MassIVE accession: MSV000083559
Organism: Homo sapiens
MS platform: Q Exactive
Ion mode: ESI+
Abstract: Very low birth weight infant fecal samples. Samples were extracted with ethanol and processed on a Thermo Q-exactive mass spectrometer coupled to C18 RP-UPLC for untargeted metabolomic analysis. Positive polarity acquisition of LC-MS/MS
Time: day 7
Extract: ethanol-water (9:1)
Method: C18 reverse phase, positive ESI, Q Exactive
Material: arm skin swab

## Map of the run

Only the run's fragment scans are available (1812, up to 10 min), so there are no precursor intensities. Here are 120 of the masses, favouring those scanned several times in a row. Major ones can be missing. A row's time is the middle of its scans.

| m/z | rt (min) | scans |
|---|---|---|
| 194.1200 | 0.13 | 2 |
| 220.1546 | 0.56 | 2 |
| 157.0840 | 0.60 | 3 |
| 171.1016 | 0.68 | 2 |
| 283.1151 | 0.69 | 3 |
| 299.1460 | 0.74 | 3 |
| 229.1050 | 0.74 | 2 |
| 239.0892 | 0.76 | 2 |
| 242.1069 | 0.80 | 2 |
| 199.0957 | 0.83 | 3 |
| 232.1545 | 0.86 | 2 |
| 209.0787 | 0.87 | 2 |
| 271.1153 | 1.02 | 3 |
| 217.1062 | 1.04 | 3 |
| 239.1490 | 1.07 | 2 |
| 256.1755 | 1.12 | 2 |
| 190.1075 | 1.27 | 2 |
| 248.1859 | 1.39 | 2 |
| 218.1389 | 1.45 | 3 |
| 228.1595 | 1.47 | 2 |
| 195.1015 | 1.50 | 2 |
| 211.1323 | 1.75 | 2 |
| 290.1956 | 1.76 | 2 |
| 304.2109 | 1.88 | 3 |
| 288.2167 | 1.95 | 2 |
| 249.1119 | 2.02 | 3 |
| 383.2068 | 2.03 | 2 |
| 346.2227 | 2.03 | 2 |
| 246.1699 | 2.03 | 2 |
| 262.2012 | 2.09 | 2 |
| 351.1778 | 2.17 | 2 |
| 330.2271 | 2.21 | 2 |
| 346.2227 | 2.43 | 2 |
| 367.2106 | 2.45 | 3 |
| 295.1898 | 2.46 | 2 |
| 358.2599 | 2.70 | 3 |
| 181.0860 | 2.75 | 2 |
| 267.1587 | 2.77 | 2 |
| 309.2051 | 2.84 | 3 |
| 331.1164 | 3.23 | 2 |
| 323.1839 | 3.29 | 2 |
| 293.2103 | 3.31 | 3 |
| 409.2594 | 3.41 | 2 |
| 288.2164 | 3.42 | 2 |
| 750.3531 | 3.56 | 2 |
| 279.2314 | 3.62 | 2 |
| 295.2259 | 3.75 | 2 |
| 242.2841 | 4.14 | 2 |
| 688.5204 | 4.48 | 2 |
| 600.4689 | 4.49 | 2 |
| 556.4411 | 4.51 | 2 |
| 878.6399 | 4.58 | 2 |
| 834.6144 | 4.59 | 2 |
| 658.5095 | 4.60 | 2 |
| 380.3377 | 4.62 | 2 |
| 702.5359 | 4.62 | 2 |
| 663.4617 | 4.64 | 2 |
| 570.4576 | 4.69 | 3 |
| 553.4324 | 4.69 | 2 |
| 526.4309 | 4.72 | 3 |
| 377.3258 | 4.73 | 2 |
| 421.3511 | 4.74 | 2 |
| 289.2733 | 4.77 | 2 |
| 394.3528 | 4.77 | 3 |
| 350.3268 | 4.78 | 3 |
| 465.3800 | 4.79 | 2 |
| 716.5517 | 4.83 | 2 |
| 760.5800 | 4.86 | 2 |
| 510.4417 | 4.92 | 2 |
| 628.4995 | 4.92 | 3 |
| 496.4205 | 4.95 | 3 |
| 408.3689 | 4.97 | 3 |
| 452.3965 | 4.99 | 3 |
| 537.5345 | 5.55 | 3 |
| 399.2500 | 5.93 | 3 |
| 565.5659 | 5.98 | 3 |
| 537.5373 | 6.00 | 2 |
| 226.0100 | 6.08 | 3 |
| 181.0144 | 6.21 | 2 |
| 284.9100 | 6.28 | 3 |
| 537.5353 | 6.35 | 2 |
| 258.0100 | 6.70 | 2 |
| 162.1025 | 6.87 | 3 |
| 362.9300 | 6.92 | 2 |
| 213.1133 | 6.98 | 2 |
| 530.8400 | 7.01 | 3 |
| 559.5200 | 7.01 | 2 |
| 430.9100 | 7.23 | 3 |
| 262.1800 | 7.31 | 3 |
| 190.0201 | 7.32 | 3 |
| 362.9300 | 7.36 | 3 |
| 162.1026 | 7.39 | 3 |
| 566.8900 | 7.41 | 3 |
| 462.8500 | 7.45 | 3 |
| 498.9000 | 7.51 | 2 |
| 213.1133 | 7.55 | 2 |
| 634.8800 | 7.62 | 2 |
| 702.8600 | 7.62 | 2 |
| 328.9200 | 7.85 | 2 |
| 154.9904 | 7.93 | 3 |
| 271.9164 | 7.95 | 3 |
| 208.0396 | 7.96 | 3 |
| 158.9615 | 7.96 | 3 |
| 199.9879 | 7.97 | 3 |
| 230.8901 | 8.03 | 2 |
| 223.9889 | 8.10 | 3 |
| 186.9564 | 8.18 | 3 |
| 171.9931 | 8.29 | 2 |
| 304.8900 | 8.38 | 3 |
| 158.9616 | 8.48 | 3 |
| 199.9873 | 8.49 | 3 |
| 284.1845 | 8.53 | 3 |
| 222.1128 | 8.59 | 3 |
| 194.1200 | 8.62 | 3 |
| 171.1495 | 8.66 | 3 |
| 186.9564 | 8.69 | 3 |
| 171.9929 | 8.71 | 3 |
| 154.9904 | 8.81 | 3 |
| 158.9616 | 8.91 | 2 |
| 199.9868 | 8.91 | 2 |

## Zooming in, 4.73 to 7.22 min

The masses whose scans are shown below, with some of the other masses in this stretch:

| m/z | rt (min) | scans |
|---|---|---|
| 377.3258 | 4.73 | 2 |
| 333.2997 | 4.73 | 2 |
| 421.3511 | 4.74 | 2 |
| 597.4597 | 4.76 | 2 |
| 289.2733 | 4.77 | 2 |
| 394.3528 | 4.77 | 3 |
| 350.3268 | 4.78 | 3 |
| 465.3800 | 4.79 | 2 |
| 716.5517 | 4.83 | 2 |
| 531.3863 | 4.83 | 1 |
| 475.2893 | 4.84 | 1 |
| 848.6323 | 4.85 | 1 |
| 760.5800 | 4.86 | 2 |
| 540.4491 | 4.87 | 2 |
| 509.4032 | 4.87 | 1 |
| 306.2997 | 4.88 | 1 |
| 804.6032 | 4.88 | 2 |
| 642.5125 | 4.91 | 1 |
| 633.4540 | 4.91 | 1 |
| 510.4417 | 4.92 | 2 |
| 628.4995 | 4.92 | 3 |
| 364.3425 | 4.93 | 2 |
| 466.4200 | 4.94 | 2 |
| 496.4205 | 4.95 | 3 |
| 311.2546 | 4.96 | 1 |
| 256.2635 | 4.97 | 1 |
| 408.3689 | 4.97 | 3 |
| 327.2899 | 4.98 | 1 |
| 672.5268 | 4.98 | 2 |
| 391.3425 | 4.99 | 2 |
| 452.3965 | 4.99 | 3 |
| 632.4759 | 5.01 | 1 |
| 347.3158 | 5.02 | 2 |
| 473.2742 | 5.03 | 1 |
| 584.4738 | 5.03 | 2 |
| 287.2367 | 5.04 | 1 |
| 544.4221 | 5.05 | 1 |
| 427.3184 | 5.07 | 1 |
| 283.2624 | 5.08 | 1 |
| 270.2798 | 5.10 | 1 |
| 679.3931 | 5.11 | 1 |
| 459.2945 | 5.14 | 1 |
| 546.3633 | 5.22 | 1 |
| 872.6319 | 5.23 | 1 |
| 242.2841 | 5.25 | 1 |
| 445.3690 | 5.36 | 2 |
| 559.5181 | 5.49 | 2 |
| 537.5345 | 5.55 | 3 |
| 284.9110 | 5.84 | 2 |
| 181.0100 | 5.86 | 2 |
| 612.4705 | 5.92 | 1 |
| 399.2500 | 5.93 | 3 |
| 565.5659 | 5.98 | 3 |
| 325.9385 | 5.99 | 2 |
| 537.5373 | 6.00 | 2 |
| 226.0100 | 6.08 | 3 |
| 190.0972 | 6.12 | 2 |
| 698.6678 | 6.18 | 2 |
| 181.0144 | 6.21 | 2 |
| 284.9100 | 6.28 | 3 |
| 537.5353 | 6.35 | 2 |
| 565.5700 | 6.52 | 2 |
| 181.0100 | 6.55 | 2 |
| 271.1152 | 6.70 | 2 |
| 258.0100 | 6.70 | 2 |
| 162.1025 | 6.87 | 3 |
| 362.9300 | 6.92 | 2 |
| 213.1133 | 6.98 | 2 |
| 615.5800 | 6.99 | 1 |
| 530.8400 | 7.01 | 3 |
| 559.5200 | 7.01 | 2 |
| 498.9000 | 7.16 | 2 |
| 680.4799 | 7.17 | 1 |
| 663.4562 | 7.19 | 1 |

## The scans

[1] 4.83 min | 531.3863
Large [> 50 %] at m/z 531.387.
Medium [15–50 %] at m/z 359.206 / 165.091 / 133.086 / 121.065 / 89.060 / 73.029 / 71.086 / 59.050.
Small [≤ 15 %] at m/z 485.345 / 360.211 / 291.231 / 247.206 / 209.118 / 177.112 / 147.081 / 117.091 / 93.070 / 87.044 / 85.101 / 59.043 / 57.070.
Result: [M+Na]+ of C27H56O8; a weak lead is CCCCCCCCCCCCCOCCOCCOCCOCCOCCOCCOCCO or something close to it. Likely class: Organooxygen compounds. This ion alone may not settle the call.
Fragment ions:
57.070 C4H9+
59.050 C3H7O+
71.086 C5H11+
73.029 C3H5O2+
85.101 C6H13+
87.044 C4H7O2+
93.070 C7H9+
117.091 C6H13O2+
121.065 C8H9O+
147.081 C10H11O+
165.091 C10H13O2+
209.118 C12H17O3+
247.206 C17H27O+
359.206 C16H32NaO7+
485.345 C25H50NaO7+
531.387 C27H56NaO8+ (precursor)

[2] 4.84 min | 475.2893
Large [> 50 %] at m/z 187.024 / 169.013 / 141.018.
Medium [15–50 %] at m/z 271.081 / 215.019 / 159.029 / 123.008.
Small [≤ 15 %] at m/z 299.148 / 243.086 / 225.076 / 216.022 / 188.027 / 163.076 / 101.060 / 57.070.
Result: Ion C24H43O9+, likely [M+H]+ of C24H42O9; structure open. Likely class: Carboxylic acids and derivatives.
Fragment ions:
57.070 C4H9+
101.060 C5H9O2+
141.018 C6H5O4+
159.029 C6H7O5+
163.076 C10H11O2+
169.013 C7H5O5+
187.024 C7H7O6+
215.019 C8H7O7+
225.076 C11H13O5+
243.086 C11H15O6+
299.148 C15H23O6+

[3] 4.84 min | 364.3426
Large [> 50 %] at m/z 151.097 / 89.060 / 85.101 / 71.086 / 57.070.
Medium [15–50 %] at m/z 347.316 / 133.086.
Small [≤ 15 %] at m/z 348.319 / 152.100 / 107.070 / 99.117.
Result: Ion C20H46NO4+, likely [M+NH4]+ of C20H42O4; structure open. Likely class: Organooxygen compounds.
Fragment ions:
57.070 C4H9+
71.086 C5H11+
85.101 C6H13+
99.117 C7H15+
107.070 C4H11O3+
151.097 C6H15O4+
347.316 C20H43O4+
Possible structures for C20H42O4 [M+NH4]+ (probability):
0.44 2-[2-(2-tetradecoxyethoxy)ethoxy]ethanol, CCCCCCCCCCCCCCOCCOCCOCCO
0.56 none of these

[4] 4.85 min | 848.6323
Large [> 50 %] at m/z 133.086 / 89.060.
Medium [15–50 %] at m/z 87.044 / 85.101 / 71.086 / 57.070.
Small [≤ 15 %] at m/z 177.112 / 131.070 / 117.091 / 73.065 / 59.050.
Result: Ion C42H90NO15+, likely [M+NH4]+ of C42H86O15; structure open. Likely class: Organooxygen compounds.
Fragment ions:
57.070 C4H9+
59.050 C3H7O+
71.086 C5H11+
73.065 C4H9O+
85.101 C6H13+
87.044 C4H7O2+
89.060 C4H9O2+
117.091 C6H13O2+
131.070 C6H11O3+
133.086 C6H13O3+
177.112 C8H17O4+

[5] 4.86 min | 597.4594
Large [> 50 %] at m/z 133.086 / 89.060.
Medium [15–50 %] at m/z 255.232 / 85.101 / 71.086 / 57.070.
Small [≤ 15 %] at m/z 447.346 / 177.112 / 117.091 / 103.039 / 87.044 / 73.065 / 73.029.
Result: Ion C31H65O10+, likely [M+H]+ of C31H64O10; structure open. Likely class: Organooxygen compounds.
Fragment ions:
57.070 C4H9+
71.086 C5H11+
73.029 C3H5O2+
73.065 C4H9O+
85.101 C6H13+
87.044 C4H7O2+
89.060 C4H9O2+
103.039 C4H7O3+
117.091 C6H13O2+
133.086 C6H13O3+
177.112 C8H17O4+
255.232 C16H31O2+
Possible structures for C31H64O10 [M+H]+ (probability):
0.29 CCCCCCCCCCCCCOCCOCCOCCOCCOCCOCCOCCOCCOCCO
0.06 CC(C)CCCCCCCCCCOCCOCCOCCOCCOCCOCCOCCOCCOCCO
0.03 CCCCCCCCCCC(C)COCCOCCOCCOCCOCCOCCOCCOCCOCCO
0.62 none of these

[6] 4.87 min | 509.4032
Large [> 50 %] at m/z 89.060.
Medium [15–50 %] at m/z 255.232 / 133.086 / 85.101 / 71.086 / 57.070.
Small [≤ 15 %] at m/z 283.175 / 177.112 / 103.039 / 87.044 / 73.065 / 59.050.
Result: Appears at about the same time as scan 1, and the two masses fit one molecule, C27H56O8, as [M+Na]+ there and [M+H]+ here. The ion is then C27H57O8+.
Fragment ions:
57.070 C4H9+
59.050 C3H7O+
71.086 C5H11+
73.065 C4H9O+
85.101 C6H13+
87.044 C4H7O2+
103.039 C4H7O3+
255.232 C16H31O2+
283.175 C12H27O7+

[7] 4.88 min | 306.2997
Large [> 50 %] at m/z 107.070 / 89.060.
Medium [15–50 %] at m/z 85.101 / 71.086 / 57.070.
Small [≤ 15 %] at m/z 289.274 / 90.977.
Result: Ion C17H40NO3+, likely [M+NH4]+ of C17H36O3; structure open. Likely class: Organooxygen compounds.
Fragment ions:
57.070 C4H9+
71.086 C5H11+
85.101 C6H13+
107.070 C4H11O3+
289.274 C17H37O3+
Possible structures for C17H36O3 [M+NH4]+ (probability):
0.17 2-(2-tridecoxyethoxy)ethanol, CCCCCCCCCCCCCOCCOCCO
0.83 none of these

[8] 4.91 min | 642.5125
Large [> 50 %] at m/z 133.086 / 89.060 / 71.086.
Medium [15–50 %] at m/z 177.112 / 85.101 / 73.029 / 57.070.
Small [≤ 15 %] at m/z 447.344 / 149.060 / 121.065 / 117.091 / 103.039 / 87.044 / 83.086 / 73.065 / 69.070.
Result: Ion C33H72NO10+, likely [M+NH4]+ of C33H68O10; structure open. Likely class: Organooxygen compounds.
Fragment ions:
57.070 C4H9+
69.070 C5H9+
71.086 C5H11+
73.029 C3H5O2+
73.065 C4H9O+
83.086 C6H11+
85.101 C6H13+
87.044 C4H7O2+
89.060 C4H9O2+
103.039 C4H7O3+
117.091 C6H13O2+
121.065 C8H9O+
133.086 C6H13O3+
149.060 C9H9O2+
177.112 C8H17O4+

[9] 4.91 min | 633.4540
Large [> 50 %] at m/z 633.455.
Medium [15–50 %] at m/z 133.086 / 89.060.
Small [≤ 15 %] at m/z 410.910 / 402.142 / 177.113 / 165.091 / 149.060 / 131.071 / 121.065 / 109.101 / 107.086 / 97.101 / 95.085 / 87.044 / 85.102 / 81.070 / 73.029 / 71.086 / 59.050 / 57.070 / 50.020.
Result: Ion C32H66NaO10+, likely [M+Na]+ of C32H66O10; structure open. Likely class: Organooxygen compounds. This ion alone may not settle the call.
Fragment ions:
57.070 C4H9+
59.050 C3H7O+
71.086 C5H11+
73.029 C3H5O2+
81.070 C6H9+
85.102 C6H13+
87.044 C4H7O2+
89.060 C4H9O2+
95.085 C7H11+
97.101 C7H13+
107.086 C8H11+
109.101 C8H13+
121.065 C8H9O+
131.071 C6H11O3+
133.086 C6H13O3+
149.060 C9H9O2+
165.091 C10H13O2+
177.113 C8H17O4+
633.455 C32H66NaO10+ (precursor)

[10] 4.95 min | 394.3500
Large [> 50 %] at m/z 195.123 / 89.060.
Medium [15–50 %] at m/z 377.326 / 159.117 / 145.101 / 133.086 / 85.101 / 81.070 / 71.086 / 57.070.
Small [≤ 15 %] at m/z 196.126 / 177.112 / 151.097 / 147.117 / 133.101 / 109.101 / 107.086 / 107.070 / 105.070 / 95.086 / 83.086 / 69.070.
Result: Ion C21H48NO5+, likely [M+NH4]+ of C21H44O5; structure open. Likely class: Organooxygen compounds.
Fragment ions:
57.070 C4H9+
69.070 C5H9+
71.086 C5H11+
81.070 C6H9+
83.086 C6H11+
85.101 C6H13+
95.086 C7H11+
105.070 C8H9+
107.070 C4H11O3+
107.086 C8H11+
109.101 C8H13+
133.101 C10H13+
145.101 C11H13+
147.117 C11H15+
151.097 C6H15O4+
159.117 C12H15+
195.123 C8H19O5+
377.326 C21H45O5+

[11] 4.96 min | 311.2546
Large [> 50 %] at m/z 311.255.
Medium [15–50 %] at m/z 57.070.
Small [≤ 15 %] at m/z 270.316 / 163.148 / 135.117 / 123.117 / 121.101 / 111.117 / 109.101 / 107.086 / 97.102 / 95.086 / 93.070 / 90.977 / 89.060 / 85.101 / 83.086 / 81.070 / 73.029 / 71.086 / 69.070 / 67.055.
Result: Elutes with scan 7, and the two masses fit one molecule, C17H36O3, as [M+NH4]+ there and [M+Na]+ here. Going by this scan only: Ion formula C19H35O3+; adduct and structure open.
Fragment ions:
57.070 C4H9+
67.055 C5H7+
69.070 C5H9+
71.086 C5H11+
73.029 C3H5O2+
81.070 C6H9+
83.086 C6H11+
85.101 C6H13+
93.070 C7H9+
95.086 C7H11+
97.102 C7H13+
107.086 C8H11+
109.101 C8H13+
111.117 C8H15+
121.101 C9H13+
123.117 C9H15+
135.117 C10H15+
163.148 C12H19+
311.255 C19H35O3+ (precursor)

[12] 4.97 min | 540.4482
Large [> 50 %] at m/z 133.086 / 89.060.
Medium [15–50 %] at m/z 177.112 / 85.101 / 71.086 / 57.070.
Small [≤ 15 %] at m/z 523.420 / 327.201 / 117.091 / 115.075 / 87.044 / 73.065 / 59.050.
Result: Ion C28H62NO8+, likely [M+NH4]+ of C28H58O8; structure open. Likely class: Organooxygen compounds.
Fragment ions:
57.070 C4H9+
59.050 C3H7O+
71.086 C5H11+
73.065 C4H9O+
85.101 C6H13+
87.044 C4H7O2+
115.075 C6H11O2+
117.091 C6H13O2+
327.201 C14H31O8+
523.420 C28H59O8+
Possible structures for C28H58O8 [M+NH4]+ (probability):
0.48 CCCCCCCCCCCCCCOCCOCCOCCOCCOCCOCCOCCO
0.52 none of these

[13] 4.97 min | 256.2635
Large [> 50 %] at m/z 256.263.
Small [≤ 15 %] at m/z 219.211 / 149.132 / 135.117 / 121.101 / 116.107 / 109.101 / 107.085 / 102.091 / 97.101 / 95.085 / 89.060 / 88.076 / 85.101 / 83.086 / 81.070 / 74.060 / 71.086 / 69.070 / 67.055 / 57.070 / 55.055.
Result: [M+H]+ of C16H33NO. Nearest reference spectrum Palmitamide, CCCCCCCCCCCCCCCC(N)=O; the fit is partial, so an isomer is as likely. Chain isomers are possible. Class: Lipids and lipid-like molecules / Fatty Acyls.
Fragment ions:
55.055 C4H7+
57.070 C4H9+
67.055 C5H7+
69.070 C5H9+
71.086 C5H11+
74.060 C3H8NO+
81.070 C6H9+
83.086 C6H11+
85.101 C6H13+
88.076 C4H10NO+
95.085 C7H11+
97.101 C7H13+
102.091 C5H12NO+
116.107 C6H14NO+
256.263 C16H34NO+ (precursor)

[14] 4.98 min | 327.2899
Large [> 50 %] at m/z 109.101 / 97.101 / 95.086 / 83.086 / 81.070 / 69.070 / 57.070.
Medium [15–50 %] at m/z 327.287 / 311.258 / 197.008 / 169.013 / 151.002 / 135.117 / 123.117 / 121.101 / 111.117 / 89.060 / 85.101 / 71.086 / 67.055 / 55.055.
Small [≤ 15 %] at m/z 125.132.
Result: Ion formula C20H39O3+; adduct and structure open.
Fragment ions:
55.055 C4H7+
57.070 C4H9+
67.055 C5H7+
69.070 C5H9+
71.086 C5H11+
81.070 C6H9+
83.086 C6H11+
85.101 C6H13+
95.086 C7H11+
97.101 C7H13+
109.101 C8H13+
111.117 C8H15+
121.101 C9H13+
123.117 C9H15+
125.132 C9H17+
135.117 C10H15+
311.258 C19H35O3+
327.287 C20H39O3+ (precursor)

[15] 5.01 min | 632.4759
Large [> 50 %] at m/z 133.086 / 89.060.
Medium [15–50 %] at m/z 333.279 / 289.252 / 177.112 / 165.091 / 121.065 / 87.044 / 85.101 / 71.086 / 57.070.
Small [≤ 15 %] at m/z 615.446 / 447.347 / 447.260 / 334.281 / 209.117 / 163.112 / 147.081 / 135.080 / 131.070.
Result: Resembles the [M+NH4]+ spectrum of Nonoxynol-9 (CCCCCCCCCc1ccc(OCCOCCOCCOCCOCCOCCOCCOCCOCCO)cc1, m/z 634.4525); the precursor differs by +CH2 -O. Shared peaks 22, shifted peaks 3. That gives C34H62O9 ([M+NH4]+). The scaffold is a hypothesis.
Fragment ions:
57.070 C4H9+
71.086 C5H11+
85.101 C6H13+
87.044 C4H7O2+
121.065 C8H9O+
131.070 C6H11O3+
135.080 C9H11O+
147.081 C10H11O+
163.112 C11H15O+
165.091 C10H13O2+
209.117 C12H17O3+
289.252 C20H33O+
333.279 C22H37O2+
615.446 C34H63O9+

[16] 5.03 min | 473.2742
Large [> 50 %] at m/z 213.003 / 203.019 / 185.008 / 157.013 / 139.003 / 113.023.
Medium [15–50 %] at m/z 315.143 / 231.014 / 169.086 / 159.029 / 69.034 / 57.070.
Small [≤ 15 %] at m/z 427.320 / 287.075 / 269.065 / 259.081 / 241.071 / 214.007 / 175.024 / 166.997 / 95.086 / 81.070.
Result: Ion C24H41O9+, likely [M+H]+ of C24H40O9; structure open. Likely class: Carboxylic acids and derivatives.
Fragment ions:
57.070 C4H9+
69.034 C4H5O+
81.070 C6H9+
95.086 C7H11+
113.023 C5H5O3+
157.013 C6H5O5+
159.029 C6H7O5+
169.086 C9H13O3+
175.024 C6H7O6+
185.008 C7H5O6+
203.019 C7H7O7+
213.003 C8H5O7+
231.014 C8H7O8+
241.071 C11H13O6+
259.081 C11H15O7+
287.075 C12H15O8+
315.143 C15H23O7+
Possible structures for C24H40O9 [M+H]+ (probability):
0.07 tetrabutyl oxolane-2,3,4,5-tetracarboxylate, CCCCOC(=O)C1OC(C(=O)OCCCC)C(C(=O)OCCCC)C1C(=O)OCCCC
0.03 tetrakis(2-methylpropyl) oxolane-2,3,4,5-tetracarboxylate, CC(C)COC(=O)C1OC(C(=O)OCC(C)C)C(C(=O)OCC(C)C)C1C(=O)OCC(C)C
0.90 none of these

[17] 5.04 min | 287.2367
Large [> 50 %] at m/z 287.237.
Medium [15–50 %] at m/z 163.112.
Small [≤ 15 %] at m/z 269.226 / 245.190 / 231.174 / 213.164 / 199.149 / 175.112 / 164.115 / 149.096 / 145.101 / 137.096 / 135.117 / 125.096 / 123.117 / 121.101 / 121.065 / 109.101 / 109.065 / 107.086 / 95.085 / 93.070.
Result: Ion C20H31O+, likely [M+H]+ of C20H30O; structure open. Likely class: Prenol lipids.
Fragment ions:
93.070 C7H9+
95.085 C7H11+
107.086 C8H11+
109.065 C7H9O+
109.101 C8H13+
121.065 C8H9O+
121.101 C9H13+
123.117 C9H15+
125.096 C8H13O+
135.117 C10H15+
137.096 C9H13O+
145.101 C11H13+
149.096 C10H13O+
163.112 C11H15O+
175.112 C12H15O+
199.149 C15H19+
213.164 C16H21+
231.174 C16H23O+
245.190 C17H25O+
269.226 C20H29+
287.237 C20H31O+ (precursor)

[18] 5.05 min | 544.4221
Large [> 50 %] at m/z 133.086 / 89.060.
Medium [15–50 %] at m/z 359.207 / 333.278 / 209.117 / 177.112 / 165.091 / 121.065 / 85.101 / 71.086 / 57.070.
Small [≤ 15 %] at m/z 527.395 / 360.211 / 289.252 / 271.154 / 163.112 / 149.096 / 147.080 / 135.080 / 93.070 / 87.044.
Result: Ion C30H58NO7+, likely [M+NH4]+ of C30H54O7; structure open. Likely class: Benzene and substituted derivatives.
Fragment ions:
57.070 C4H9+
71.086 C5H11+
85.101 C6H13+
87.044 C4H7O2+
93.070 C7H9+
121.065 C8H9O+
135.080 C9H11O+
147.080 C10H11O+
149.096 C10H13O+
163.112 C11H15O+
165.091 C10H13O2+
209.117 C12H17O3+
271.154 C14H23O5+
289.252 C20H33O+
359.207 C18H31O7+
527.395 C30H55O7+

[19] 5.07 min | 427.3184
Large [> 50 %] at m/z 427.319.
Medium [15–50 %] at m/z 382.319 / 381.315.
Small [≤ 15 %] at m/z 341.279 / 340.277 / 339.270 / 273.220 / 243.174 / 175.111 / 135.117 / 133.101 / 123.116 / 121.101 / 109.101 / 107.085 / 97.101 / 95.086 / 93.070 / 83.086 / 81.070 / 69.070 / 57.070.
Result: Ion C28H43O3+, likely [M+H]+ of C28H42O3; structure open.
Fragment ions:
57.070 C4H9+
69.070 C5H9+
81.070 C6H9+
83.086 C6H11+
93.070 C7H9+
95.086 C7H11+
97.101 C7H13+
107.085 C8H11+
109.101 C8H13+
121.101 C9H13+
123.116 C9H15+
133.101 C10H13+
135.117 C10H15+
175.111 C12H15O+
243.174 C17H23O+
273.220 C19H29O+
339.270 C24H35O+
340.277 C24H36O+•
381.315 C27H41O+
427.319 C28H43O3+ (precursor)
Possible structures for C28H42O3 [M+H]+ (probability):
0.31 CC1(C)CCCC2(C)C1CCC1(C)C3CCC4(C)CCC(C(=O)O)CC4C3=CC(=O)C12
0.69 none of these

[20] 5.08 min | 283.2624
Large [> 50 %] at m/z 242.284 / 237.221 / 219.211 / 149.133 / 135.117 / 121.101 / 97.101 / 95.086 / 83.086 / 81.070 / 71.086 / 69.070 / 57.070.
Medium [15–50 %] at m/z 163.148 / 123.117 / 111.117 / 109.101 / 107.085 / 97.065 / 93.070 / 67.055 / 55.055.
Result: Tentative: FA 18:1 (C18H34O2, [M+H]+). The chain is known only by its carbons and double bonds. Class: fatty acid.
Fragment ions:
55.055 C4H7+
57.070 C4H9+
67.055 C5H7+
69.070 C5H9+
71.086 C5H11+
81.070 C6H9+
83.086 C6H11+
93.070 C7H9+
95.086 C7H11+
97.065 C6H9O+
97.101 C7H13+
107.085 C8H11+
109.101 C8H13+
111.117 C8H15+
121.101 C9H13+
123.117 C9H15+
135.117 C10H15+
149.133 C11H17+
219.211 C16H27+

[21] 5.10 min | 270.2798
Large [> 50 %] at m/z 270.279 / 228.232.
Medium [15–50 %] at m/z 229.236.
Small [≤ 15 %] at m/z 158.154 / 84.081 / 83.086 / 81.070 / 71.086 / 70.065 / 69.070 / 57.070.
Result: Ion C17H36NO+, likely [M+H]+ of C17H35NO; structure open.
Fragment ions:
57.070 C4H9+
69.070 C5H9+
70.065 C4H8N+
71.086 C5H11+
81.070 C6H9+
83.086 C6H11+
84.081 C5H10N+
158.154 C9H20NO+
228.232 C14H30NO+
270.279 C17H36NO+ (precursor)

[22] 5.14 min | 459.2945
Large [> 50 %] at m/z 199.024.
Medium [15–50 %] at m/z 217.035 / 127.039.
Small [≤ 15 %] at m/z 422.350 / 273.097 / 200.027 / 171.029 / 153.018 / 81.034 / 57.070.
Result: Ion C24H43O8+, likely [M+H]+ of C24H42O8; structure open. Likely class: Carboxylic acids and derivatives.
Fragment ions:
57.070 C4H9+
81.034 C5H5O+
127.039 C6H7O3+
153.018 C7H5O4+
171.029 C7H7O5+
199.024 C8H7O6+
217.035 C8H9O7+
273.097 C12H17O7+
Possible structures for C24H42O8 [M+H]+ (probability):
0.37 tetrabutyl butane-1,2,3,4-tetracarboxylate, CCCCOC(=O)CC(C(=O)OCCCC)C(CC(=O)OCCCC)C(=O)OCCCC
0.13 tetrakis(2-methylpropyl) butane-1,2,3,4-tetracarboxylate, CC(C)COC(=O)CC(C(=O)OCC(C)C)C(CC(=O)OCC(C)C)C(=O)OCC(C)C
0.04 tetrabutan-2-yl butane-1,2,3,4-tetracarboxylate, CCC(C)OC(=O)CC(C(=O)OC(C)CC)C(CC(=O)OC(C)CC)C(=O)OC(C)CC
0.03 tetratert-butyl butane-1,2,3,4-tetracarboxylate, CC(C)(C)OC(=O)CC(C(=O)OC(C)(C)C)C(CC(=O)OC(C)(C)C)C(=O)OC(C)(C)C
0.43 none of these

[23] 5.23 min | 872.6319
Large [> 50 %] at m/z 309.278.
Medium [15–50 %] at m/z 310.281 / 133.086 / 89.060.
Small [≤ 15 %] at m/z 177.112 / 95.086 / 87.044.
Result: Ion C44H90NO15+, likely [M+NH4]+ of C44H86O15; structure open.
Fragment ions:
87.044 C4H7O2+
89.060 C4H9O2+
95.086 C7H11+
133.086 C6H13O3+
177.112 C8H17O4+
309.278 C20H37O2+
Possible structures for C44H86O15 [M+NH4]+ (probability):
0.20 CCCCCCCCC=CCCCCCCCC(=O)OCCOCCOCCOCCOCCOCCOCCOCCOCCOCCOCCOCCOCCO (in silico)
0.80 none of these

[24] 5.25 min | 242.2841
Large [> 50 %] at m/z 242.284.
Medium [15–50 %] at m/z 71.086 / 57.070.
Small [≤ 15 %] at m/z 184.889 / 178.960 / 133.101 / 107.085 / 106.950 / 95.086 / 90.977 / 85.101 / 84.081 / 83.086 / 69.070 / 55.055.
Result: Ion formula C16H36N+; adduct and structure open. Likely class: Organonitrogen compounds.
Fragment ions:
55.055 C4H7+
57.070 C4H9+
69.070 C5H9+
71.086 C5H11+
83.086 C6H11+
85.101 C6H13+
242.284 C16H36N+ (precursor)

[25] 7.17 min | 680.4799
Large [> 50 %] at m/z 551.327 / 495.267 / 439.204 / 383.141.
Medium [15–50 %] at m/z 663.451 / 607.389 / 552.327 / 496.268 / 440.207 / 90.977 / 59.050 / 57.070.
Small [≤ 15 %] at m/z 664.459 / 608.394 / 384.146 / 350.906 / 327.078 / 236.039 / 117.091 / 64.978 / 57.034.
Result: Ion formula C42H67NO4P+; adduct and structure open. Likely class: Organic phosphoric acids and derivatives.
Fragment ions:
57.034 C3H5O+
57.070 C4H9+
59.050 C3H7O+
327.078 C18H16O4P+
383.141 C22H24O4P+
439.204 C26H32O4P+
495.267 C30H40O4P+
551.327 C34H48O4P+
552.327 C33H47NO4P+
607.389 C38H56O4P+
663.451 C42H64O4P+

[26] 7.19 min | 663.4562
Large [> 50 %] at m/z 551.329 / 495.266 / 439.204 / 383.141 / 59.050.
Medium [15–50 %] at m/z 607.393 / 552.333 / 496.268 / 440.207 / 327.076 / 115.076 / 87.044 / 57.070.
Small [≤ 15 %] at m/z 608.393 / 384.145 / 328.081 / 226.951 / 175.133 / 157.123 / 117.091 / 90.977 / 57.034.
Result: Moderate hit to Tris(2,4-di-tert-butylphenyl)phosphate, CC(C)(C)c1ccc(OP(=O)(Oc2ccc(C(C)(C)C)cc2C(C)(C)C)Oc2ccc(C(C)(C)C)cc2C(C)(C)C)c(C(C)(C)C)c1; C42H63O4P as [M+H]+. The formula is firmer than the structure. Belongs to Organic phosphoric acids and derivatives.
Fragment ions:
327.076 C18H16O4P+
383.141 C22H24O4P+
439.204 C26H32O4P+
495.266 C30H40O4P+
551.329 C34H48O4P+
607.393 C38H56O4P+

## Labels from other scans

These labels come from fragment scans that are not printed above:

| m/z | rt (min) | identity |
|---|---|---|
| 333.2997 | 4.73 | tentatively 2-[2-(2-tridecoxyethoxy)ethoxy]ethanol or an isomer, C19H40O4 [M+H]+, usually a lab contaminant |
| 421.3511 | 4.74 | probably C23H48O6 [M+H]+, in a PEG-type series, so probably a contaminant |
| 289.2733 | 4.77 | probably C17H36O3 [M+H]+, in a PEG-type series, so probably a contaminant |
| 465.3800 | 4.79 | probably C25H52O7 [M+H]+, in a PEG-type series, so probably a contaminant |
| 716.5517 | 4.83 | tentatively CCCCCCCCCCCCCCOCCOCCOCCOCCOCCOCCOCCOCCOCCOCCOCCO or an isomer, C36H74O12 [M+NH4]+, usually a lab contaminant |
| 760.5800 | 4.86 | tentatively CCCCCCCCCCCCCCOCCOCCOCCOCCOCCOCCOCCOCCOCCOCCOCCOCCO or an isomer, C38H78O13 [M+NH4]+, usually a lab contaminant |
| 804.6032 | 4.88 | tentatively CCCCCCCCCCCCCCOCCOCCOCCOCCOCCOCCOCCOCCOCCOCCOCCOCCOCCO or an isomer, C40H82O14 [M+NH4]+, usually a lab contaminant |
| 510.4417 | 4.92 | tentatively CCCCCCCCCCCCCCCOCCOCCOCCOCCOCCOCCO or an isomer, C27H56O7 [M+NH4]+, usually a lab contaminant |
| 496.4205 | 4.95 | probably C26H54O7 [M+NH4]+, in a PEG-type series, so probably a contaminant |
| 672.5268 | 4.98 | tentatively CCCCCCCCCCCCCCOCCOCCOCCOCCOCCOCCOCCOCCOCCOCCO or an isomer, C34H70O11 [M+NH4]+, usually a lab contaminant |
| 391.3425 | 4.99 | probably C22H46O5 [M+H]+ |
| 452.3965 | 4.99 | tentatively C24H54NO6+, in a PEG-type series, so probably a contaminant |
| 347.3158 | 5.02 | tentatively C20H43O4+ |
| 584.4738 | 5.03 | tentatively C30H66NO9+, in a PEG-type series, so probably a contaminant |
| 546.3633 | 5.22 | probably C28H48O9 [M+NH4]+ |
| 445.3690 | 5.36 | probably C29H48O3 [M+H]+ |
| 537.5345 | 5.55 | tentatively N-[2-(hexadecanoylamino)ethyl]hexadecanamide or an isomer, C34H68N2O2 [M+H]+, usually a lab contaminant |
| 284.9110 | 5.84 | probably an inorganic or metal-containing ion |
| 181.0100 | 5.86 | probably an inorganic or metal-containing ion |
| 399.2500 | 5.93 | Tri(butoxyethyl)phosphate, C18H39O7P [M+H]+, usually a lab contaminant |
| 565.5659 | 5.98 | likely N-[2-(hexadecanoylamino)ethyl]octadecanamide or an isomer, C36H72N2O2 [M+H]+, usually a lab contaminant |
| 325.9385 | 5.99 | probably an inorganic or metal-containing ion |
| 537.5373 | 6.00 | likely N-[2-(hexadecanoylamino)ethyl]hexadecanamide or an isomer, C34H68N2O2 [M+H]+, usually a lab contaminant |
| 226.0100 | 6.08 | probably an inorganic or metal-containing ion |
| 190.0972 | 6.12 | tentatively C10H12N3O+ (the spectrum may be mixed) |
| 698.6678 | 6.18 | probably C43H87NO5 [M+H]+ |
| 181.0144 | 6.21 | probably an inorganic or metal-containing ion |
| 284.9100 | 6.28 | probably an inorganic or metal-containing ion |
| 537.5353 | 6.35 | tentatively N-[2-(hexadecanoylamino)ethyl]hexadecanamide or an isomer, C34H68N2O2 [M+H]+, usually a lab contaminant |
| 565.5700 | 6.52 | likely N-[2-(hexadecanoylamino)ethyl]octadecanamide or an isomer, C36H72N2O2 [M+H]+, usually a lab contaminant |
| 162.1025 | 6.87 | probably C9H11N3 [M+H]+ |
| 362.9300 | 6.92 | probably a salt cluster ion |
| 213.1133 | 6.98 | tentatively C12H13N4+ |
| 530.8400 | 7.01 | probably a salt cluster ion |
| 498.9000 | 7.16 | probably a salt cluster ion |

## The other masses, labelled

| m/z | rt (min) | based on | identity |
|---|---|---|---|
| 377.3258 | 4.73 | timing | probably [M+H]+ of the molecule that gives 394.3528 (C21H44O5), in a PEG-type series, so probably a contaminant |
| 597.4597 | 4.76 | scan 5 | probably C31H64O10 [M+H]+, in a PEG-type series, so probably a contaminant |
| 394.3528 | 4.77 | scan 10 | probably C21H44O5 [M+NH4]+, in a PEG-type series, so probably a contaminant |
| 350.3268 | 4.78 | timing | probably [M+NH4]+ of the molecule that gives 333.2997 (tentatively 2-[2-(2-tridecoxyethoxy)ethoxy]ethanol or an isomer), usually a lab contaminant |
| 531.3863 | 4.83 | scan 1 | tentatively CCCCCCCCCCCCCOCCOCCOCCOCCOCCOCCOCCO or an isomer, C27H56O8 [M+Na]+, usually a lab contaminant |
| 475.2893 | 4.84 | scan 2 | probably C24H42O9 [M+H]+ |
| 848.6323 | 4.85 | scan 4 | probably C42H86O15 [M+NH4]+, in a PEG-type series, so probably a contaminant |
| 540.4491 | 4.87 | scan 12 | probably C28H58O8 [M+NH4]+, in a PEG-type series, so probably a contaminant |
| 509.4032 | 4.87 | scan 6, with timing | probably [M+H]+ of the molecule that gives 531.3863 (tentatively CCCCCCCCCCCCCOCCOCCOCCOCCOCCOCCOCCO or an isomer), usually a lab contaminant |
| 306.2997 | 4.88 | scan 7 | probably C17H36O3 [M+NH4]+, in a PEG-type series, so probably a contaminant |
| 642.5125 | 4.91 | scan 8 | probably C33H68O10 [M+NH4]+, in a PEG-type series, so probably a contaminant |
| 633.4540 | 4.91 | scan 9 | probably C32H66O10 [M+Na]+ |
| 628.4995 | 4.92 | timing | probably [M+NH4]+ of the molecule that gives 633.4540 (C32H66O10) |
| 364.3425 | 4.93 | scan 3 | probably C20H42O4 [M+NH4]+, in a PEG-type series, so probably a contaminant |
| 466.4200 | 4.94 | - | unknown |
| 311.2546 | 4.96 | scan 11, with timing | C19H35O3+, though it may just be [M+Na]+ of the molecule that gives 306.2997 (C17H36O3) |
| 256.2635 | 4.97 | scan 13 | tentatively Palmitamide or an isomer, C16H33NO [M+H]+, usually a lab contaminant |
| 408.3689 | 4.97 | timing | probably [M+NH4]+ of the molecule that gives 391.3425 (C22H46O5) |
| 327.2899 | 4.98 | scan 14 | C20H39O3+ |
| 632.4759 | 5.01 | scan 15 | probably C34H62O9 [M+NH4]+ |
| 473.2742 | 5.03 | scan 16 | probably C24H40O9 [M+H]+ |
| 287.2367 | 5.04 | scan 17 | probably C20H30O [M+H]+ |
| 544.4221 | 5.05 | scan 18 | probably C30H54O7 [M+NH4]+ |
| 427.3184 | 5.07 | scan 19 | probably C28H42O3 [M+H]+ |
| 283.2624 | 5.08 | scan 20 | tentatively FA 18:1 or an isomer, C18H34O2 [M+H]+ |
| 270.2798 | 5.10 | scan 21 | probably C17H35NO [M+H]+ |
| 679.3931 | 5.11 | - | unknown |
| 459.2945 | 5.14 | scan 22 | probably C24H42O8 [M+H]+ |
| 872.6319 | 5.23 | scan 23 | probably C44H86O15 [M+NH4]+ |
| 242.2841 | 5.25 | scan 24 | C16H36N+ |
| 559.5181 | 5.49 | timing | probably [M+Na]+ of the molecule that gives 537.5345 (tentatively N-[2-(hexadecanoylamino)ethyl]hexadecanamide or an isomer), usually a lab contaminant |
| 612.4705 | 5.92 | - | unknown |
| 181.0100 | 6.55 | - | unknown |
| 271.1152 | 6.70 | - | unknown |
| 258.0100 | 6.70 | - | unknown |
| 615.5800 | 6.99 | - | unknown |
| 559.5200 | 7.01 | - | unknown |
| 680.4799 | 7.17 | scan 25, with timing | probably [M+NH4]+ of the molecule that gives 663.4562 (tentatively Tris(2,4-di-tert-butylphenyl)phosphate or an isomer), usually a lab contaminant |
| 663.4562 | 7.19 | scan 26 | tentatively Tris(2,4-di-tert-butylphenyl)phosphate or an isomer, C42H63O4P [M+H]+, usually a lab contaminant |

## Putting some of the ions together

- At 4.73 min, 2 masses probably come from one molecule, tentatively 2-[2-(2-tridecoxyethoxy)ethoxy]ethanol or an isomer (C19H40O4), usually a lab contaminant: 333.2997 [M+H]+ and 350.3268 [M+NH4]+.
- At 4.77 min, 2 masses probably come from one molecule, C21H44O5, in a PEG-type series, so probably a contaminant: 394.3528 [M+NH4]+ and 377.3258 [M+H]+.
- At 4.83 min, 2 masses probably come from one molecule, tentatively CCCCCCCCCCCCCOCCOCCOCCOCCOCCOCCOCCO or an isomer (C27H56O8), usually a lab contaminant: 531.3863 [M+Na]+ and 509.4032 [M+H]+.
- At 4.91 min, 2 masses probably come from one molecule, C32H66O10: 633.4540 [M+Na]+ and 628.4995 [M+NH4]+.
- At 4.99 min, 2 masses probably come from one molecule, C22H46O5: 391.3425 [M+H]+ and 408.3689 [M+NH4]+.
- At 5.55 min, 2 masses probably come from one molecule, tentatively N-[2-(hexadecanoylamino)ethyl]hexadecanamide or an isomer (C34H68N2O2), usually a lab contaminant: 537.5345 [M+H]+ and 559.5181 [M+Na]+.
- At 7.19 min, 2 masses probably come from one molecule, tentatively Tris(2,4-di-tert-butylphenyl)phosphate or an isomer (C42H63O4P), usually a lab contaminant: 663.4562 [M+H]+ and 680.4799 [M+NH4]+.